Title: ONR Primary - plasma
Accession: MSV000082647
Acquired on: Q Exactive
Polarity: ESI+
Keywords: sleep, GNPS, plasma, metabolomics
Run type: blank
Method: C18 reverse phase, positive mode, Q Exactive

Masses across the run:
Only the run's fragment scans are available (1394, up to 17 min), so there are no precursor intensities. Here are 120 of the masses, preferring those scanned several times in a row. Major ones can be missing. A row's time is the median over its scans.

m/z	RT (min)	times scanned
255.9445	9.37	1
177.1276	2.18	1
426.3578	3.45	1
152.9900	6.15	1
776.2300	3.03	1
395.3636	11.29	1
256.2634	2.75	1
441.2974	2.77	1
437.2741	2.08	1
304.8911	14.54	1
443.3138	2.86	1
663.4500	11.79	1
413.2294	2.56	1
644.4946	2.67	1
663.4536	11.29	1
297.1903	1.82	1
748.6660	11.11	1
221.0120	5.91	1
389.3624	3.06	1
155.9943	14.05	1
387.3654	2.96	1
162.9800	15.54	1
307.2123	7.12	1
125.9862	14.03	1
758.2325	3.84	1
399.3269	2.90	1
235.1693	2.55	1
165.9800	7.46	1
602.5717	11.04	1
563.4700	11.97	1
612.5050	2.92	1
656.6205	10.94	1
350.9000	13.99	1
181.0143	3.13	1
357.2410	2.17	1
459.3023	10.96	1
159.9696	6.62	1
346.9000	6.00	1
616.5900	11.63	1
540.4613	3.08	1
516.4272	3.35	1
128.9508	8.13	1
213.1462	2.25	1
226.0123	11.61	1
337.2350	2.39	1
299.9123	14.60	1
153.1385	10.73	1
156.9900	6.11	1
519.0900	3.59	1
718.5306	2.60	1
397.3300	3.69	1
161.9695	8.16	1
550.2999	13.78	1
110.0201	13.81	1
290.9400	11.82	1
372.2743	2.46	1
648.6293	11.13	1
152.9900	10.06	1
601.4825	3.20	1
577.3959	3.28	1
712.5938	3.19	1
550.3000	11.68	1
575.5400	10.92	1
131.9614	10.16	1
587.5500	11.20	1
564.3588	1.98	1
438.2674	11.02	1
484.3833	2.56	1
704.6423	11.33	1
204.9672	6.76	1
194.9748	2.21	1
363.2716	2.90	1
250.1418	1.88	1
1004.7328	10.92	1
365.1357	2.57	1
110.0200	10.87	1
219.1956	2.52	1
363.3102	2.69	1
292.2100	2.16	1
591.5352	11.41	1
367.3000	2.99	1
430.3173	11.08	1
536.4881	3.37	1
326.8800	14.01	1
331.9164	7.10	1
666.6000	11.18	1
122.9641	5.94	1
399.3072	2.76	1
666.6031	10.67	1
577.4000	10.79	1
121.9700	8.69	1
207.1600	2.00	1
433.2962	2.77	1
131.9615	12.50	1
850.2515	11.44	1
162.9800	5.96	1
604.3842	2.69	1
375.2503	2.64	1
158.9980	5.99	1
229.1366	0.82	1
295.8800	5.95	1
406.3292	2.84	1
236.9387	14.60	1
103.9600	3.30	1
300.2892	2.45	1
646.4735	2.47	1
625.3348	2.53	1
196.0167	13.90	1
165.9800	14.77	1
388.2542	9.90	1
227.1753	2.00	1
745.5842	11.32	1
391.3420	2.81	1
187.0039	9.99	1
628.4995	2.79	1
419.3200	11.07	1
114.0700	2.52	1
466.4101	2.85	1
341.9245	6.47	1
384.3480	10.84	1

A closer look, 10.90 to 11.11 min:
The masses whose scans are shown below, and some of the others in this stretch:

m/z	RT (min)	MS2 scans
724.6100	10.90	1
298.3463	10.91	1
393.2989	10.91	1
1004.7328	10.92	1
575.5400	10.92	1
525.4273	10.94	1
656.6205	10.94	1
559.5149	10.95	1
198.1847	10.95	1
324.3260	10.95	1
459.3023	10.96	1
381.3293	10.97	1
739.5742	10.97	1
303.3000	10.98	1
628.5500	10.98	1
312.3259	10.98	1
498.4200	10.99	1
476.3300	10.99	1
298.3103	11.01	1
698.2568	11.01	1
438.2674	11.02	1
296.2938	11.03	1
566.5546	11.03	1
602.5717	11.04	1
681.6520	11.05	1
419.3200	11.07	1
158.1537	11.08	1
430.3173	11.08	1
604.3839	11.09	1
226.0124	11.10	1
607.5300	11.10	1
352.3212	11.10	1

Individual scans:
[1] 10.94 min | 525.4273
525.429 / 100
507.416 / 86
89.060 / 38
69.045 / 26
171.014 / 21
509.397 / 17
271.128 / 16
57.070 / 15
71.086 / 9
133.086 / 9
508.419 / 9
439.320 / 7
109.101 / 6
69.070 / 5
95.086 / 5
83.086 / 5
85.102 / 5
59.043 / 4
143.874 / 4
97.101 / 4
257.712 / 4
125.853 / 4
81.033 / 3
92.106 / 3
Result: Neutral losses: H2O to 507.416. Fragments with one fitting formula: 133.086 C6H13O3+, 109.101 C8H13+, 95.086 C7H11+, 89.060 C4H9O2+, 85.102 C6H13+, 83.086 C6H11+, 71.086 C5H11+, 69.070 C5H9+, 69.045 C3H5N2+, 57.070 C4H9+.

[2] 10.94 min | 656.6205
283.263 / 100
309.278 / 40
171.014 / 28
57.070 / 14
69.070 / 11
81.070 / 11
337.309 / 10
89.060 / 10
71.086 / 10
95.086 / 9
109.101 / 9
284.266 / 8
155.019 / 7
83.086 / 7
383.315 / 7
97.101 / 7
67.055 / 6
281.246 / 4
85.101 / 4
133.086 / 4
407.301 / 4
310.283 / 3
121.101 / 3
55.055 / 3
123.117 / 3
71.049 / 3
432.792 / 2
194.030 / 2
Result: Fragments with one fitting formula: 109.101 C8H13+, 97.101 C7H13+, 95.086 C7H11+, 89.060 C4H9O2+, 83.086 C6H11+, 81.070 C6H9+, 71.086 C5H11+, 69.070 C5H9+, 67.055 C5H7+, 57.070 C4H9+. Ranked ion formulas (unconfirmed): C40H82NO5+, score 0.34.

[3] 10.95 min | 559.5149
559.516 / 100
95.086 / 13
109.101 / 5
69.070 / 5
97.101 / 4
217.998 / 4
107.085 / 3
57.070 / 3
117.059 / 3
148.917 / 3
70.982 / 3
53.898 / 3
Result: Fragments with one fitting formula: 109.101 C8H13+, 107.085 C8H11+, 97.101 C7H13+, 95.086 C7H11+, 69.070 C5H9+, 57.070 C4H9+.

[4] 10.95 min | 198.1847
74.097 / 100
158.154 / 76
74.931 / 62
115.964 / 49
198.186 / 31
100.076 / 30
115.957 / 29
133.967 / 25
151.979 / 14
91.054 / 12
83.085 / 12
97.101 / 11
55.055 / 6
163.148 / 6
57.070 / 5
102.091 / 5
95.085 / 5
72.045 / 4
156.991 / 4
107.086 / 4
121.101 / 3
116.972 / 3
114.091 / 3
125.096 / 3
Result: Tentative composition C12H24NO+. The call may need more than this one scan. Estimated probability 0.81.
Peak formulas, by exact mass:
55.055 = C4H7+
57.070 = C4H9+
72.045 = C3H6NO+
74.097 = C4H12N+
83.085 = C6H11+
91.054 = C7H7+
95.085 = C7H11+
97.101 = C7H13+
100.076 = C5H10NO+ (loss of C7H14)
102.091 = C5H12NO+ (loss of C7H12)
158.154 = C9H20NO+ (loss of C3H4)
163.148 = C12H19+ (loss of H2O + NH3)
198.186 = C12H24NO+ (precursor)

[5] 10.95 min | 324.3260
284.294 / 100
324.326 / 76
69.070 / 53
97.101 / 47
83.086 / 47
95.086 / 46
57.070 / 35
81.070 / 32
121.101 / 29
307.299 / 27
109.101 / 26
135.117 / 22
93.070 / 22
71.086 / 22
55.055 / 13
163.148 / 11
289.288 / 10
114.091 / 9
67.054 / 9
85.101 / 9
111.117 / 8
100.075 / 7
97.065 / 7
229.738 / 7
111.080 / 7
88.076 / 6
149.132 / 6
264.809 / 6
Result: Likely the lipid FA 21:1 amide (C21H41NO, [M+H]+). Estimated probability 0.72.
Peak formulas, by exact mass:
55.055 = C4H7+
57.070 = C4H9+
67.054 = C5H7+
69.070 = C5H9+
71.086 = C5H11+
81.070 = C6H9+
83.086 = C6H11+
85.101 = C6H13+
88.076 = C4H10NO+
93.070 = C7H9+
95.086 = C7H11+
97.065 = C6H9O+
97.101 = C7H13+
100.075 = C5H10NO+
109.101 = C8H13+
111.080 = C7H11O+
111.117 = C8H15+
114.091 = C6H12NO+
121.101 = C9H13+
135.117 = C10H15+
149.132 = C11H17+
163.148 = C12H19+
284.294 = C18H38NO+ (loss of C3H4)
307.299 = C21H39O+ (loss of NH3)
324.326 = C21H42NO+ (precursor)

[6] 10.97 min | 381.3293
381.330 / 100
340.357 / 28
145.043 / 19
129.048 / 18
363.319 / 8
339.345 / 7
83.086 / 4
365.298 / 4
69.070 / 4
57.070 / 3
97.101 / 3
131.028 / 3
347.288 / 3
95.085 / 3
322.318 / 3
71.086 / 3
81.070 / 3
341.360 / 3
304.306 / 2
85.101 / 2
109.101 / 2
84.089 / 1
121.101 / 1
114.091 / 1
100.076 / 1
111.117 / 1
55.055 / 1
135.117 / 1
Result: Neutral losses: H2O to 363.319. Fragments with one fitting formula: 109.101 C8H13+, 97.101 C7H13+, 95.085 C7H11+, 85.101 C6H13+, 83.086 C6H11+, 81.070 C6H9+, 71.086 C5H11+, 69.070 C5H9+, 57.070 C4H9+.

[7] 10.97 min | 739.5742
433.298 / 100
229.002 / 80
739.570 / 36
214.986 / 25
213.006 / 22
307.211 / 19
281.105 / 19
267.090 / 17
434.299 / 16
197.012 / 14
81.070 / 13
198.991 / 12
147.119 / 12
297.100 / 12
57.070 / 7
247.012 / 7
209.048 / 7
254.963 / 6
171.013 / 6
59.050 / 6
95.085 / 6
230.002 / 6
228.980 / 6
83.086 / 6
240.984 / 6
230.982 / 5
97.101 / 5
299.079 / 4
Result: Fragments with one fitting formula: 95.085 C7H11+, 83.086 C6H11+, 81.070 C6H9+, 59.050 C3H7O+, 57.070 C4H9+.

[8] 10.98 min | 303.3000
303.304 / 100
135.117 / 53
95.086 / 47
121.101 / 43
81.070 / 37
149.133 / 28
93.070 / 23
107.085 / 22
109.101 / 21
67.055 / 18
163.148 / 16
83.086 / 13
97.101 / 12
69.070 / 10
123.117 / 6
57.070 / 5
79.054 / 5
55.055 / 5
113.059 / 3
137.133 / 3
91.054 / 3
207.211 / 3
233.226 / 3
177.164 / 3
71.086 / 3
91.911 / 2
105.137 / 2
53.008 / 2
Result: Fragments with one fitting formula: 97.101 C7H13+, 95.086 C7H11+, 93.070 C7H9+, 91.054 C7H7+, 83.086 C6H11+, 81.070 C6H9+, 79.054 C6H7+, 71.086 C5H11+, 69.070 C5H9+, 67.055 C5H7+, 57.070 C4H9+, 55.055 C4H7+. Ranked ion formulas (unconfirmed): C17H39N2O2+, score 0.28.

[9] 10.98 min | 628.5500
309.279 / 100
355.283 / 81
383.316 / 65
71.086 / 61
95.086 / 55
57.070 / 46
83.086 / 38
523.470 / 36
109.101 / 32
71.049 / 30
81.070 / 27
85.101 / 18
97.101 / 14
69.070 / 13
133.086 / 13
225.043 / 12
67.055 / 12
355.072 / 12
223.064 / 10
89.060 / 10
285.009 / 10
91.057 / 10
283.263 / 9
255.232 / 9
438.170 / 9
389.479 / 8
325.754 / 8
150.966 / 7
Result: Likely formula C37H70O6 ([M+NH4]+, ion C37H74NO6+). Estimated probability 0.95. Likely class: Glycerolipids.
Peak formulas, by exact mass:
57.070 = C4H9+
67.055 = C5H7+
69.070 = C5H9+
71.049 = C4H7O+
71.086 = C5H11+
81.070 = C6H9+
83.086 = C6H11+
85.101 = C6H13+
95.086 = C7H11+
97.101 = C7H13+
109.101 = C8H13+
255.232 = C16H31O2+
283.263 = C18H35O2+
309.279 = C20H37O2+
383.316 = C23H43O4+

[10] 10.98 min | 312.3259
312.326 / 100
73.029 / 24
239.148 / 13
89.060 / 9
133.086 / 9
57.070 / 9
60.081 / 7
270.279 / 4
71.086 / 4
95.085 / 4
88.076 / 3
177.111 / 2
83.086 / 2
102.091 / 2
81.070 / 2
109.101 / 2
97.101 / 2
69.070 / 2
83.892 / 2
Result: Tentative composition C20H42NO+. The call may need more than this one scan.

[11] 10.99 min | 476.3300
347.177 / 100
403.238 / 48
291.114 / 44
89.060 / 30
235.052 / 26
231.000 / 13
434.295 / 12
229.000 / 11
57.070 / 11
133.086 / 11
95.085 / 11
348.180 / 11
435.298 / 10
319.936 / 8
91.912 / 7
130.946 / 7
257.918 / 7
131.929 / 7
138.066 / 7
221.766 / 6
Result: Tentative composition C28H47NO3P+. Estimated probability 0.75. Likely class: Benzene and substituted derivatives. This scan alone may not settle the call.
Structure candidates for C28H43O3P [M+NH4]+, most likely first:
bis(2,4-ditert-butylphenyl) hydrogen phosphite, CC(C)(C)c1ccc(OP(O)Oc2ccc(C(C)(C)C)cc2C(C)(C)C)c(C(C)(C)C)c1 (0.36)
none of these (0.64)
Peak formulas, by exact mass:
57.070 = C4H9+
95.085 = C7H11+
235.052 = C12H12O3P+
291.114 = C16H20O3P+
347.177 = C20H28O3P+
434.295 = C26H43O3P+•

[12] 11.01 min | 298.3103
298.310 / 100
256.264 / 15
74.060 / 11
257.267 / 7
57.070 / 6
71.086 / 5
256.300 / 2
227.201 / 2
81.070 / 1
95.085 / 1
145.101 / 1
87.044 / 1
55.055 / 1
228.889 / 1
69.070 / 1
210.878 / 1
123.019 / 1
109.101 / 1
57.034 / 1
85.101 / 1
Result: Likely formula C19H39NO ([M+H]+, ion C19H40NO+). Estimated probability 0.71.
Peak formulas, by exact mass:
55.055 = C4H7+
57.034 = C3H5O+
57.070 = C4H9+
69.070 = C5H9+
71.086 = C5H11+
74.060 = C3H8NO+
81.070 = C6H9+
85.101 = C6H13+
95.085 = C7H11+
109.101 = C8H13+
256.264 = C16H34NO+ (loss of C3H6)
256.300 = C17H38N+ (loss of C2H2O)
298.310 = C19H40NO+ (precursor)

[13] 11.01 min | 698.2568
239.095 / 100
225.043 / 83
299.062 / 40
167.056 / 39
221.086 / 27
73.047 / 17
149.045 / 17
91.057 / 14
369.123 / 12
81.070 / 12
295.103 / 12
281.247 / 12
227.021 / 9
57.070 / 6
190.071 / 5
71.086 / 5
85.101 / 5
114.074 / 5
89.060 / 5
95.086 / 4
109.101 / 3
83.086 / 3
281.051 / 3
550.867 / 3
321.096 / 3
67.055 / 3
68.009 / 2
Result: Likely siloxane background ion. Estimated probability 0.95.

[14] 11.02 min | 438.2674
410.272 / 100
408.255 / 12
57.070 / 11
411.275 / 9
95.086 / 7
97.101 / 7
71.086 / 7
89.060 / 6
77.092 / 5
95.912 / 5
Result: Neutral losses: CO to 410.272. Ranked ion formulas (unconfirmed): C24H40NO4S+, score 0.56. If right, neutral C24H39NO4S, [M+H]+. Assuming C24H40NO4S+: fragment formulas: 410.272 C23H40NO3S+, 97.101 C7H13+, 95.086 C7H11+, 71.086 C5H11+, 57.070 C4H9+.

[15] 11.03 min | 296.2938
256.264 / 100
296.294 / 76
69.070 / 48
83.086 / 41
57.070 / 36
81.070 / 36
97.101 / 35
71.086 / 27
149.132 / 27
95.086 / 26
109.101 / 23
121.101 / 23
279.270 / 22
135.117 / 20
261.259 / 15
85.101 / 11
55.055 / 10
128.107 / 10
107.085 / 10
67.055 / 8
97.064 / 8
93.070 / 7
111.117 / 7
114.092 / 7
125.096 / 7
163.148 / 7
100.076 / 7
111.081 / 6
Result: Composition C19H38NO+; not identified further. Estimated probability 0.99.
Peak formulas, by exact mass:
55.055 = C4H7+
57.070 = C4H9+
67.055 = C5H7+
69.070 = C5H9+
71.086 = C5H11+
81.070 = C6H9+
83.086 = C6H11+
85.101 = C6H13+
93.070 = C7H9+
95.086 = C7H11+
97.064 = C6H9O+
97.101 = C7H13+
100.076 = C5H10NO+
107.085 = C8H11+
109.101 = C8H13+
111.081 = C7H11O+
111.117 = C8H15+
114.092 = C6H12NO+
121.101 = C9H13+
125.096 = C8H13O+
128.107 = C7H14NO+
135.117 = C10H15+
149.132 = C11H17+
256.264 = C16H34NO+ (loss of C3H4)
296.294 = C19H38NO+ (precursor)

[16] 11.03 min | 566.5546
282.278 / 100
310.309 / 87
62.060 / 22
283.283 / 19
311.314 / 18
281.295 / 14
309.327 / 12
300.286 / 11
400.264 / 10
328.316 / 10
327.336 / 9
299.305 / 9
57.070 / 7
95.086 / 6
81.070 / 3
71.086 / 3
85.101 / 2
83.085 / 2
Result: Fragments with one fitting formula: 95.086 C7H11+, 62.060 C2H8NO+, 57.070 C4H9+.

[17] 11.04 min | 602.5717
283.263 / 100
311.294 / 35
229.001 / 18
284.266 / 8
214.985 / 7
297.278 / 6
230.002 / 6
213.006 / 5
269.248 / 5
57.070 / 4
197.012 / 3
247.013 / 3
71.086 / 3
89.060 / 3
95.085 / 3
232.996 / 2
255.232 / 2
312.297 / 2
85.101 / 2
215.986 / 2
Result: Tentative composition C36H76NO5+. Estimated probability 0.66.
Structure candidates for C36H72O5 [M+NH4]+, most likely first:
2-[2-(2-tetradecoxyethoxy)ethoxy]ethyl hexadecanoate, CCCCCCCCCCCCCCCC(=O)OCCOCCOCCOCCCCCCCCCCCCCC (0.14)
none of these (0.86)
Peak formulas, by exact mass:
57.070 = C4H9+
269.248 = C17H33O2+
283.263 = C18H35O2+
297.278 = C19H37O2+
311.294 = C20H39O2+

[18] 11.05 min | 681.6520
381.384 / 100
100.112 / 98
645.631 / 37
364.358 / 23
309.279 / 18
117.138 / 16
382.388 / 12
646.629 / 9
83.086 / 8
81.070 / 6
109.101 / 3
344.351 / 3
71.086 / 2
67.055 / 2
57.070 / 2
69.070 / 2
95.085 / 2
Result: Tentatively CCCCCCC(O)CCCCCCCCCCC(=O)NCCCCCCNC(=O)CCCCCCCCCCC(O)CCCCCC or a related isomer (C42H84N2O4, [M+H]+). Estimated probability 0.57.
Peak formulas, by exact mass:
81.070 = C6H9+
83.086 = C6H11+
100.112 = C6H14N+
117.138 = C6H17N2+
309.279 = C20H37O2+
364.358 = C24H46NO+
381.384 = C24H49N2O+
645.631 = C42H81N2O2+ (loss of 2 H2O)

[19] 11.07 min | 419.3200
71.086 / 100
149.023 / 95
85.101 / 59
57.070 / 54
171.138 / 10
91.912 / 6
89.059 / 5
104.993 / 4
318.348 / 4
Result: Fragments with one fitting formula: 171.138 C10H19O2+, 89.059 C4H9O2+, 85.101 C6H13+, 71.086 C5H11+, 57.070 C4H9+.

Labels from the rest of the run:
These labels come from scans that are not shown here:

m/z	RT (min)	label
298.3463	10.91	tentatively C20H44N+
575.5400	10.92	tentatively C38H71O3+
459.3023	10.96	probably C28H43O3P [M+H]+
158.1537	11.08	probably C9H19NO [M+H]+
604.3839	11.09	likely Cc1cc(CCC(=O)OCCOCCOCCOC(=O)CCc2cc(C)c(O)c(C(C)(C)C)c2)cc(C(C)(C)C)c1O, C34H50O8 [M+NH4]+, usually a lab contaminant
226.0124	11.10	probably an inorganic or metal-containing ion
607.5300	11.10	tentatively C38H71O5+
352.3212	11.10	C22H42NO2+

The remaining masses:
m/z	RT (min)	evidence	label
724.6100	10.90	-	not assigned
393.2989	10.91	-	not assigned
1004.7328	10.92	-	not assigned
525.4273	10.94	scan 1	not assigned
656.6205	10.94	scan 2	not assigned
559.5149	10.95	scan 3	not assigned
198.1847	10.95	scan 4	tentatively C12H24NO+
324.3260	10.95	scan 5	likely FA 21:1 amide, C21H41NO [M+H]+
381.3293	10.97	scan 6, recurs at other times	not assigned (perhaps background, or a peak's tail)
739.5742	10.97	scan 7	not assigned
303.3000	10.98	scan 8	not assigned
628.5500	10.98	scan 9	probably C37H70O6 [M+NH4]+
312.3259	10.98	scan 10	tentatively C20H42NO+
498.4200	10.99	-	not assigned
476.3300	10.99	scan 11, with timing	probably [M+NH4]+ of the molecule that gives 459.3023 (C28H43O3P)
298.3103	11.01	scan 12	probably C19H39NO [M+H]+
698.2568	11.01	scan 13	probably a siloxane background ion
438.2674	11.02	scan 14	not assigned
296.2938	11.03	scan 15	C19H38NO+
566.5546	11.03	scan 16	not assigned
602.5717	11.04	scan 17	tentatively C36H76NO5+
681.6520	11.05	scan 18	tentatively CCCCCCC(O)CCCCCCCCCCC(=O)NCCCCCCNC(=O)CCCCCCCCCCC(O)CCCCCC or an isomer, C42H84N2O4 [M+H]+, usually a lab contaminant
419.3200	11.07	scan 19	not assigned
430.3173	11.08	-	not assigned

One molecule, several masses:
- At 10.96 min, 2 masses probably come from one molecule, C28H43O3P: 459.3023 [M+H]+ and 476.3300 [M+NH4]+.